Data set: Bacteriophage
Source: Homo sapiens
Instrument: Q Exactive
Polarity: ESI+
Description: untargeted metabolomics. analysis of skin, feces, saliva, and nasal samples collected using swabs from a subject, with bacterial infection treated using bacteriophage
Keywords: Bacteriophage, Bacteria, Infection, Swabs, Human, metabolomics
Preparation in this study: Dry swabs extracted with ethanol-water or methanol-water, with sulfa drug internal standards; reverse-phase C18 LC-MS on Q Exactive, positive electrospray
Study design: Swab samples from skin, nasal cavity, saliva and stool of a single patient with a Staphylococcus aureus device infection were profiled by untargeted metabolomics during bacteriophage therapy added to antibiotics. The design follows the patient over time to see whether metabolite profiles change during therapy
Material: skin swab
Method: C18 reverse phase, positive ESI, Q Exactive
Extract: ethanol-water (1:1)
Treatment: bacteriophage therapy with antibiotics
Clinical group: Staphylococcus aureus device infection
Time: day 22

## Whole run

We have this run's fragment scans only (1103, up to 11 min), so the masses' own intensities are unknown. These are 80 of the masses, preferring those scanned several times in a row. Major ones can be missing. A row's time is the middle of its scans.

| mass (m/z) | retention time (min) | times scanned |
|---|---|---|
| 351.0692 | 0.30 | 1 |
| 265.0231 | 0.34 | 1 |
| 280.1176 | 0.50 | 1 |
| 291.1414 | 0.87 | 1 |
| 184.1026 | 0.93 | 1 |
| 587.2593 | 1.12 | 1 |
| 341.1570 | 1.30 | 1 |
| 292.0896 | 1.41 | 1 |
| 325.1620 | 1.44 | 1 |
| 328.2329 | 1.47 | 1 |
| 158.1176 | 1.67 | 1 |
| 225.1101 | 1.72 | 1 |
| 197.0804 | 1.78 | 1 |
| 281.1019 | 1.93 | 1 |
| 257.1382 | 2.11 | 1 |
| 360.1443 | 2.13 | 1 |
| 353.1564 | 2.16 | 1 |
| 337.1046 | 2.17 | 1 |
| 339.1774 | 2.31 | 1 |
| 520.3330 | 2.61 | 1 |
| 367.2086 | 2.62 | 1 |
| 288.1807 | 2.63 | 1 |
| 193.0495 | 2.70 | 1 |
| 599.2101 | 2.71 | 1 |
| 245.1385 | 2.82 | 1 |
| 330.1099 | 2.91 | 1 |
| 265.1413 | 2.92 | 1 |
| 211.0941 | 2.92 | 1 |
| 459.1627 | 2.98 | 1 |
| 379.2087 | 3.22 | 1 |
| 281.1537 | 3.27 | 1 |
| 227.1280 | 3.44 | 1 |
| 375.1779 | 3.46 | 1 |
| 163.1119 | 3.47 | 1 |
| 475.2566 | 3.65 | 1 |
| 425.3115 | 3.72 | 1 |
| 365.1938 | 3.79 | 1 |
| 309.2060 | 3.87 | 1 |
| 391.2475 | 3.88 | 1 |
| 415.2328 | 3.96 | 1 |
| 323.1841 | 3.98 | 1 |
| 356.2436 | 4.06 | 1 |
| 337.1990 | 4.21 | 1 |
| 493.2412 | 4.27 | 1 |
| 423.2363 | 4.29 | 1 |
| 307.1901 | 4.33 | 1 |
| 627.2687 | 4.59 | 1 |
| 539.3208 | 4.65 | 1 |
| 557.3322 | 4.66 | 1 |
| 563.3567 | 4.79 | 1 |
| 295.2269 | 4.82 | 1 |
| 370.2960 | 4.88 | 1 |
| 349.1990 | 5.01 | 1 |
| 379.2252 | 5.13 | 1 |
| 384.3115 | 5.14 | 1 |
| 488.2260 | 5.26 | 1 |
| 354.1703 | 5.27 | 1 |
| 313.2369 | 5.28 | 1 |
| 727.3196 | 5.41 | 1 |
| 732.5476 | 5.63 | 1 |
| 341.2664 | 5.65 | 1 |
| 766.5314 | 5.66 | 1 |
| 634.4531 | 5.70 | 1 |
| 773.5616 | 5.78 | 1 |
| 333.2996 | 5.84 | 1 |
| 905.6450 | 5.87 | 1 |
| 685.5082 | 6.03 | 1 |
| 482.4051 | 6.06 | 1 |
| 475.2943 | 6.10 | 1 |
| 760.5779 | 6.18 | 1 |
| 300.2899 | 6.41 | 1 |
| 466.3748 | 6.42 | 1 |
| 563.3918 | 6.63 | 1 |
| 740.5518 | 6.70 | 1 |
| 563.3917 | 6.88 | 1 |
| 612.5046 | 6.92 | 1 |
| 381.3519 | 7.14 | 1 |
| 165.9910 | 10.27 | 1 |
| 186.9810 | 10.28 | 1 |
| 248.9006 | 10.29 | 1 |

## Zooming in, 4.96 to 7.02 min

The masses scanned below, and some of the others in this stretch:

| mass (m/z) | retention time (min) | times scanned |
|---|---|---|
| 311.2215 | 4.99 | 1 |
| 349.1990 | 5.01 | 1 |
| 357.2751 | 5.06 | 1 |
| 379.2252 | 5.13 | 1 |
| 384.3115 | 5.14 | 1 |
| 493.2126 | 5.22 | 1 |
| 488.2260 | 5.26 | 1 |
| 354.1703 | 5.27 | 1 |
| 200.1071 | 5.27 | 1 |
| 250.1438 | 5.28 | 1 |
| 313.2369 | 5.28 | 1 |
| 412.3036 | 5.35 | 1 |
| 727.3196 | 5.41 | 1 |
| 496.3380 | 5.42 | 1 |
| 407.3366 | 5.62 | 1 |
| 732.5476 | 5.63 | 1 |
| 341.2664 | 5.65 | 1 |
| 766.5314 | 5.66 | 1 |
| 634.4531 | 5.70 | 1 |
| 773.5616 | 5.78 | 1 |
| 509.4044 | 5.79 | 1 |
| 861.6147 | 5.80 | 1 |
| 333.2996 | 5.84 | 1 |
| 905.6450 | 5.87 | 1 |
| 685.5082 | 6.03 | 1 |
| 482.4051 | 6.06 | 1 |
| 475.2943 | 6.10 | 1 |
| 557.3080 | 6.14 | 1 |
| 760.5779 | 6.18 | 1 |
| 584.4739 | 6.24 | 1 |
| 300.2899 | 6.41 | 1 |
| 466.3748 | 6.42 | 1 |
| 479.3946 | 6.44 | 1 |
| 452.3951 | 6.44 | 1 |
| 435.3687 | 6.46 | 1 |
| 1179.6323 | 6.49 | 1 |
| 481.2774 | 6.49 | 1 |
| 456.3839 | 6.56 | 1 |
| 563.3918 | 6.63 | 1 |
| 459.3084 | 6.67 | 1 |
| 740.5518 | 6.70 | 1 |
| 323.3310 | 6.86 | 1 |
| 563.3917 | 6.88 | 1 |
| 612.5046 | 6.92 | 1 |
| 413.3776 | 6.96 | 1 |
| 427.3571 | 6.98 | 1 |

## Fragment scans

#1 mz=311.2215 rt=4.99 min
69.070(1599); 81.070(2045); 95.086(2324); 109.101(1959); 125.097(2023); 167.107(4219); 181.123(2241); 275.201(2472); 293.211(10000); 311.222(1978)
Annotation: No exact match. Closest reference: FA 18:3;O ([M+H]+ 295.2268), shifted by +15.9949 (+O). Formula C18H30O4, [M+H]+. The link is tentative.
Peaks: 69.070: C5H9+; 81.070: C6H9+; 95.086: C7H11+; 109.101: C8H13+; 125.097: C8H13O+; 167.107: C10H15O2+; 181.123: C11H17O2+; 275.201: C18H27O2+ (2 H2O lost); 293.211: C18H29O3+ (H2O lost); 311.222: C18H31O4+ (precursor)

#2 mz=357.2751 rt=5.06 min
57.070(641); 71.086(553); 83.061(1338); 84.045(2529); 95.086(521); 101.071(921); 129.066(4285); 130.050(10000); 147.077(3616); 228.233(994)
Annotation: [M+H]+, C19H36N2O4, CCCCCCCCCCCCCC(=O)NC(CCC(N)=O)C(=O)O, Gln-C14:0 [level 2] Chain isomers are possible.
Peaks: 83.061: C4H7N2+; 84.045: C4H6NO+; 95.086: C7H11+; 101.071: C4H9N2O+; 129.066: C5H9N2O2+; 130.050: C5H8NO3+; 147.077: C5H11N2O3+; 228.233: C14H30NO+

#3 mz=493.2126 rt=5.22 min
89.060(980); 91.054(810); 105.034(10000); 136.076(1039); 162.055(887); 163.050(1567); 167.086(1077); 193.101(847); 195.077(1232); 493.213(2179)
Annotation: Composition C31H29N2O4+; not identified further. Confidence 0.92.
Peaks: 91.054: C7H7+; 105.034: C7H5O+; 136.076: C8H10NO+; 162.055: C9H8NO2+; 163.050: C8H7N2O2+; 167.086: C13H11+; 193.101: C15H13+; 195.077: C9H11N2O3+; 493.213: C31H29N2O4+ (precursor)

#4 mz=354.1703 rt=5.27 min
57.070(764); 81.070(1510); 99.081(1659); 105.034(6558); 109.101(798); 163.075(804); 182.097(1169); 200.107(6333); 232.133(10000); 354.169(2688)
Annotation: Composition C21H24NO4+; not identified further. Confidence 1.00.
Peaks: 57.070: C4H9+; 81.070: C6H9+; 99.081: C6H11O+; 105.034: C7H5O+; 109.101: C8H13+; 163.075: C10H11O2+; 182.097: C13H12N+; 200.107: C13H14NO+; 232.133: C14H18NO2+; 354.169: C21H24NO4+ (precursor)

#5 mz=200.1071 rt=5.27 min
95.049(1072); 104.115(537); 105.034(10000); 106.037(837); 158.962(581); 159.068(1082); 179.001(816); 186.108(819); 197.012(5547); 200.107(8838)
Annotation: Likely formula C13H13NO ([M+H]+, ion C13H14NO+). Confidence 0.90.
Peaks: 95.049: C6H7O+; 105.034: C7H5O+ (C6H9N lost); 159.068: C10H9NO+•; 200.107: C13H14NO+ (precursor)

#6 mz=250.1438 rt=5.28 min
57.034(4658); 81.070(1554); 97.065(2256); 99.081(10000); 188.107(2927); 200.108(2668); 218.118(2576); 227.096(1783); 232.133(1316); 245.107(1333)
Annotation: Composition C14H20NO3+; not identified further. Confidence 0.95.
Peaks: 57.034: C3H5O+; 81.070: C6H9+; 97.065: C6H9O+; 99.081: C6H11O+; 188.107: C12H14NO+ (C2H6O2 lost); 200.108: C13H14NO+; 218.118: C13H16NO2+ (CH4O lost); 232.133: C14H18NO2+ (H2O lost)

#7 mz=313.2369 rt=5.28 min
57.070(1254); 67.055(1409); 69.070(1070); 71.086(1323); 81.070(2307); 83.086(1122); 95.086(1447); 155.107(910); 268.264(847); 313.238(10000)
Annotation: Level 3: related to the [M+H-H2O]+ ion of 9,10-Dihydroxystearic acid, CCCCCCCCC(O)C(O)CCCCCCCC(=O)O, with +O -H2 (+13.9793 Da). Ion formula C18H33O4+. The scaffold is a hypothesis.
Peaks: 57.070: C4H9+; 67.055: C5H7+; 69.070: C5H9+; 71.086: C5H11+; 81.070: C6H9+; 83.086: C6H11+; 95.086: C7H11+; 155.107: C9H15O2+; 313.238: C18H33O4+ (precursor)

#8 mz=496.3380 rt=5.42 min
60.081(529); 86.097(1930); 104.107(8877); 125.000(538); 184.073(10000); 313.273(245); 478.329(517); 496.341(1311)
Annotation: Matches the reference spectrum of LPC 16:0: C24H50NO7P, ion [M+H]+.
Peaks: 60.081: C3H10N+; 86.097: C5H12N+; 104.107: C5H14NO+; 125.000: C2H6O4P+; 184.073: C5H15NO4P+; 313.273: C19H37O3+; 478.329: C24H49NO6P+ (H2O lost); 496.341: C24H51NO7P+ (precursor)

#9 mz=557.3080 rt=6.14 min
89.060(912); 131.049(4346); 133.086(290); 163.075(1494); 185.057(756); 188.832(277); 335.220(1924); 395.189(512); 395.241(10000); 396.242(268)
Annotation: Likely formula C30H46O8 ([M+Na]+, ion C30H46NaO8+). Confidence 0.94.
Peaks: 131.049: C9H7O+; 163.075: C10H11O2+; 185.057: C10H10NaO2+; 335.220: C18H32NaO4+; 395.241: C20H36NaO6+

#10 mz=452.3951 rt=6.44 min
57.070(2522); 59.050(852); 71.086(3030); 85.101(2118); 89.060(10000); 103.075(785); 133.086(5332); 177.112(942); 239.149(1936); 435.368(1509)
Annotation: Tentatively CCCCCCCCCCCCCCOCCOCCOCCOCCOCCO or a related isomer (C24H50O6, [M+NH4]+). Confidence 0.54. Likely class: Organooxygen compounds.
Peaks: 57.070: C4H9+; 59.050: C3H7O+; 71.086: C5H11+; 85.101: C6H13+; 103.075: C5H11O2+; 239.149: C10H23O6+; 435.368: C24H51O6+ (NH3 lost)

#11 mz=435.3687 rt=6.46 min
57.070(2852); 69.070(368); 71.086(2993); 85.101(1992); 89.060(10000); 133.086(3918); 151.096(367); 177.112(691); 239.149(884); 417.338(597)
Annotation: Elutes with scan 10, and the two masses fit one molecule, C24H50O6, as [M+NH4]+ there and [M+H]+ here. That would make the ion C24H51O6+.
Peaks: 57.070: C4H9+; 71.086: C5H11+; 85.101: C6H13+; 239.149: C10H23O6+

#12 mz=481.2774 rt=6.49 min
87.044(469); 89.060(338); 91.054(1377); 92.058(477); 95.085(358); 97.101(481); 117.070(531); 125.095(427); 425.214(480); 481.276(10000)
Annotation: Likely formula C24H42O8 ([M+Na]+, ion C24H42NaO8+). Confidence 0.90. Likely class: Carboxylic acids and derivatives. This ion alone may not settle the call.
Peaks: 87.044: C4H7O2+; 89.060: C4H9O2+; 91.054: C7H7+; 95.085: C7H11+; 97.101: C7H13+; 117.070: C9H9+; 125.095: C8H13O+; 425.214: C20H34NaO8+ (C4H8 lost); 481.276: C24H42NaO8+ (precursor)

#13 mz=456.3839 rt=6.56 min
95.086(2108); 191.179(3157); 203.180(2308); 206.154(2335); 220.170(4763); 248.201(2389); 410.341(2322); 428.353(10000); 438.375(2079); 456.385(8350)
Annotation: Composition C30H50NO2+; not identified further. Confidence 0.98. Likely class: Prenol lipids.
Peaks: 95.086: C7H11+; 191.179: C14H23+; 203.180: C15H23+; 206.154: C13H20NO+; 220.170: C14H22NO+; 248.201: C16H26NO+; 410.341: C28H44NO+ (C2H6O lost); 428.353: C28H46NO2+ (C2H4 lost); 438.375: C30H48NO+ (H2O lost); 456.385: C30H50NO2+ (precursor)
Ranked candidates for C30H49NO2 [M+H]+: 6% CC1(C)CCC2(C(N)=O)CCC3(C)C(=CCC4C5(C)CCC(O)C(C)(C)C5CCC43C)C2C1; 5% C=C(C)C1CCC2(C(N)=O)CCC3(C)C(CCC4C5(C)CCC(O)C(C)(C)C5CCC43C)C12; 3% C=C(C)C1CCC2(C=NO)CCC3(C)C(CCC4C5(C)CCC(O)C(C)(C)C5CCC43C)C12; 86% none of these

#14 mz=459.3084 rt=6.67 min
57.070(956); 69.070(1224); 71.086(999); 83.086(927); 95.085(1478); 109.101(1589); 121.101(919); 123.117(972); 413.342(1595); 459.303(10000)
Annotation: Small ions: 123.117 C9H15+, 121.101 C9H13+, 109.101 C8H13+, 95.085 C7H11+, 83.086 C6H11+, 71.086 C5H11+, 69.070 C5H9+, 57.070 C4H9+. Formula: undetermined. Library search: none.

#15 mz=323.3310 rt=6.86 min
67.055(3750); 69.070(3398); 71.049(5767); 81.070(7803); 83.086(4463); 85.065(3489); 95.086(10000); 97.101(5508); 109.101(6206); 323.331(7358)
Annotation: Composition C22H43O+; not identified further. Confidence 0.99.
Peaks: 67.055: C5H7+; 69.070: C5H9+; 71.049: C4H7O+; 81.070: C6H9+; 83.086: C6H11+; 85.065: C5H9O+; 95.086: C7H11+; 97.101: C7H13+; 109.101: C8H13+; 323.331: C22H43O+ (precursor)

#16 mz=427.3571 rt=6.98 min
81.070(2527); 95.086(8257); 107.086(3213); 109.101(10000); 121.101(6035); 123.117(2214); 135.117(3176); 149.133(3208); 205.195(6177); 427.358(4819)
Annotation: Level 3: related to the [M+H-H2O]+ ion of Beta-Boswellic acid, CC1CCC2(C)CCC3(C)C(=CCC4C5(C)CCC(O)C(C)(C(=O)O)C5CCC43C)C2C1C, with -C (-12.0000 Da). That gives C29H47O2+. The link is tentative.
Peaks: 81.070: C6H9+; 95.086: C7H11+; 107.086: C8H11+; 109.101: C8H13+; 121.101: C9H13+; 123.117: C9H15+; 135.117: C10H15+; 149.133: C11H17+; 205.195: C15H25+; 427.358: C29H47O2+ (precursor)

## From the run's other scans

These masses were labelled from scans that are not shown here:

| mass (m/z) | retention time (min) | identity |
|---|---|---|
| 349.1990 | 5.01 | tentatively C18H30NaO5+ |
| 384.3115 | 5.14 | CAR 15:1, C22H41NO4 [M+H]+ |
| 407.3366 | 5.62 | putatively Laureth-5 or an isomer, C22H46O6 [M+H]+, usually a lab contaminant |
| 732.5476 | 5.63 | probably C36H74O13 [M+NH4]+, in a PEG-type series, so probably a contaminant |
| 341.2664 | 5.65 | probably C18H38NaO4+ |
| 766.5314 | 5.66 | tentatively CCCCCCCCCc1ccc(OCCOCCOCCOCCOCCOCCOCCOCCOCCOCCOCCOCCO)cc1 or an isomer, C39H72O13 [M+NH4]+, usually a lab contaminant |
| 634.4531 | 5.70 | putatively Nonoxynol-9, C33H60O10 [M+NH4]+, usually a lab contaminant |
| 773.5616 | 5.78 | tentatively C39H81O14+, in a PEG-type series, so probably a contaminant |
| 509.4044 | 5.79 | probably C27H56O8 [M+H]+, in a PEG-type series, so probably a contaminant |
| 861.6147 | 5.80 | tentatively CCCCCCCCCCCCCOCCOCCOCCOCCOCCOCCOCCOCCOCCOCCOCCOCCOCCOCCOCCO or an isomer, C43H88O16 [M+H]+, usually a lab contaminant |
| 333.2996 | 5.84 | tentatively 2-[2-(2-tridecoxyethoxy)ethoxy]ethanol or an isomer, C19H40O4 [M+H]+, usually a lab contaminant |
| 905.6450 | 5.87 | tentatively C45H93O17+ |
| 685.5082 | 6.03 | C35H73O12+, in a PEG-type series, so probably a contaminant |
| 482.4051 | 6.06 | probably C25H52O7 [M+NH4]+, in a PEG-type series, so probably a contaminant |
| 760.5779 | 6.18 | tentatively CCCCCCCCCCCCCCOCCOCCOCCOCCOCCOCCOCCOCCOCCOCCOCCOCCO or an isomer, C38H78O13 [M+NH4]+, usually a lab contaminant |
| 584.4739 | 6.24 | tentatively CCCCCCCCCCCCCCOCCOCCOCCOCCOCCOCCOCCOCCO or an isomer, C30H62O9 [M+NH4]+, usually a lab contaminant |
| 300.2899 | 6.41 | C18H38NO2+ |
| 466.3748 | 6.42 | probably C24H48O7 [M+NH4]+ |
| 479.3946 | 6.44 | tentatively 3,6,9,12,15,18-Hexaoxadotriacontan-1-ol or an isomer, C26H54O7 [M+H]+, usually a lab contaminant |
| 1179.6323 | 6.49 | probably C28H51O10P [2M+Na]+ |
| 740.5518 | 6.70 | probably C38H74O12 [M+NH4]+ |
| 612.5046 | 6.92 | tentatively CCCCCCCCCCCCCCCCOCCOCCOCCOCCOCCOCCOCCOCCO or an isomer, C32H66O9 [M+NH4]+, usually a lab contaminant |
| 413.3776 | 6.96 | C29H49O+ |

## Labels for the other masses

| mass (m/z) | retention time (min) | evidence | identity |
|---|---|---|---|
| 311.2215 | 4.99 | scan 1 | probably C18H30O4 [M+H]+ |
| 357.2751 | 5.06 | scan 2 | putatively Gln-C14:0 or an isomer, C19H36N2O4 [M+H]+ |
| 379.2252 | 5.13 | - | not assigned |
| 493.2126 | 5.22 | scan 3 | C31H29N2O4+ |
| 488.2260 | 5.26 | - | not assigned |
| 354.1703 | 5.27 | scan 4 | C21H24NO4+ |
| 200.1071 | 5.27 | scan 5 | probably C13H13NO [M+H]+ |
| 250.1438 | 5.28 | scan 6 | C14H20NO3+ |
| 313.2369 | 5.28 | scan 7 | C18H33O4+ |
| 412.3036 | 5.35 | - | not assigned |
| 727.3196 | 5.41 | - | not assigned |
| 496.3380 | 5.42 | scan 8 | putatively LPC 16:0, C24H50NO7P [M+H]+ |
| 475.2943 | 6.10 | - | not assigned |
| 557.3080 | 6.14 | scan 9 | probably C30H46O8 [M+Na]+ |
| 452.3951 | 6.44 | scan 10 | tentatively CCCCCCCCCCCCCCOCCOCCOCCOCCOCCO or an isomer, C24H50O6 [M+NH4]+, usually a lab contaminant |
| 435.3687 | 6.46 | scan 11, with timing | probably [M+H]+ of the molecule that gives 452.3951 (tentatively CCCCCCCCCCCCCCOCCOCCOCCOCCOCCO or an isomer), usually a lab contaminant |
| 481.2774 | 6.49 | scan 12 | probably C24H42O8 [M+Na]+ |
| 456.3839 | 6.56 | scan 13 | C30H50NO2+ |
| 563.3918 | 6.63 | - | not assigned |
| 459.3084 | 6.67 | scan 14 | not assigned |
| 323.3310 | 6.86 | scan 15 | C22H43O+ |
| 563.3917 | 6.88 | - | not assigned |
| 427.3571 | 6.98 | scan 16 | C29H47O2+ |

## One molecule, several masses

- At 6.44 min, 2 masses probably come from one molecule, tentatively CCCCCCCCCCCCCCOCCOCCOCCOCCOCCO or an isomer (C24H50O6), usually a lab contaminant: 452.3951 [M+NH4]+ and 435.3687 [M+H]+.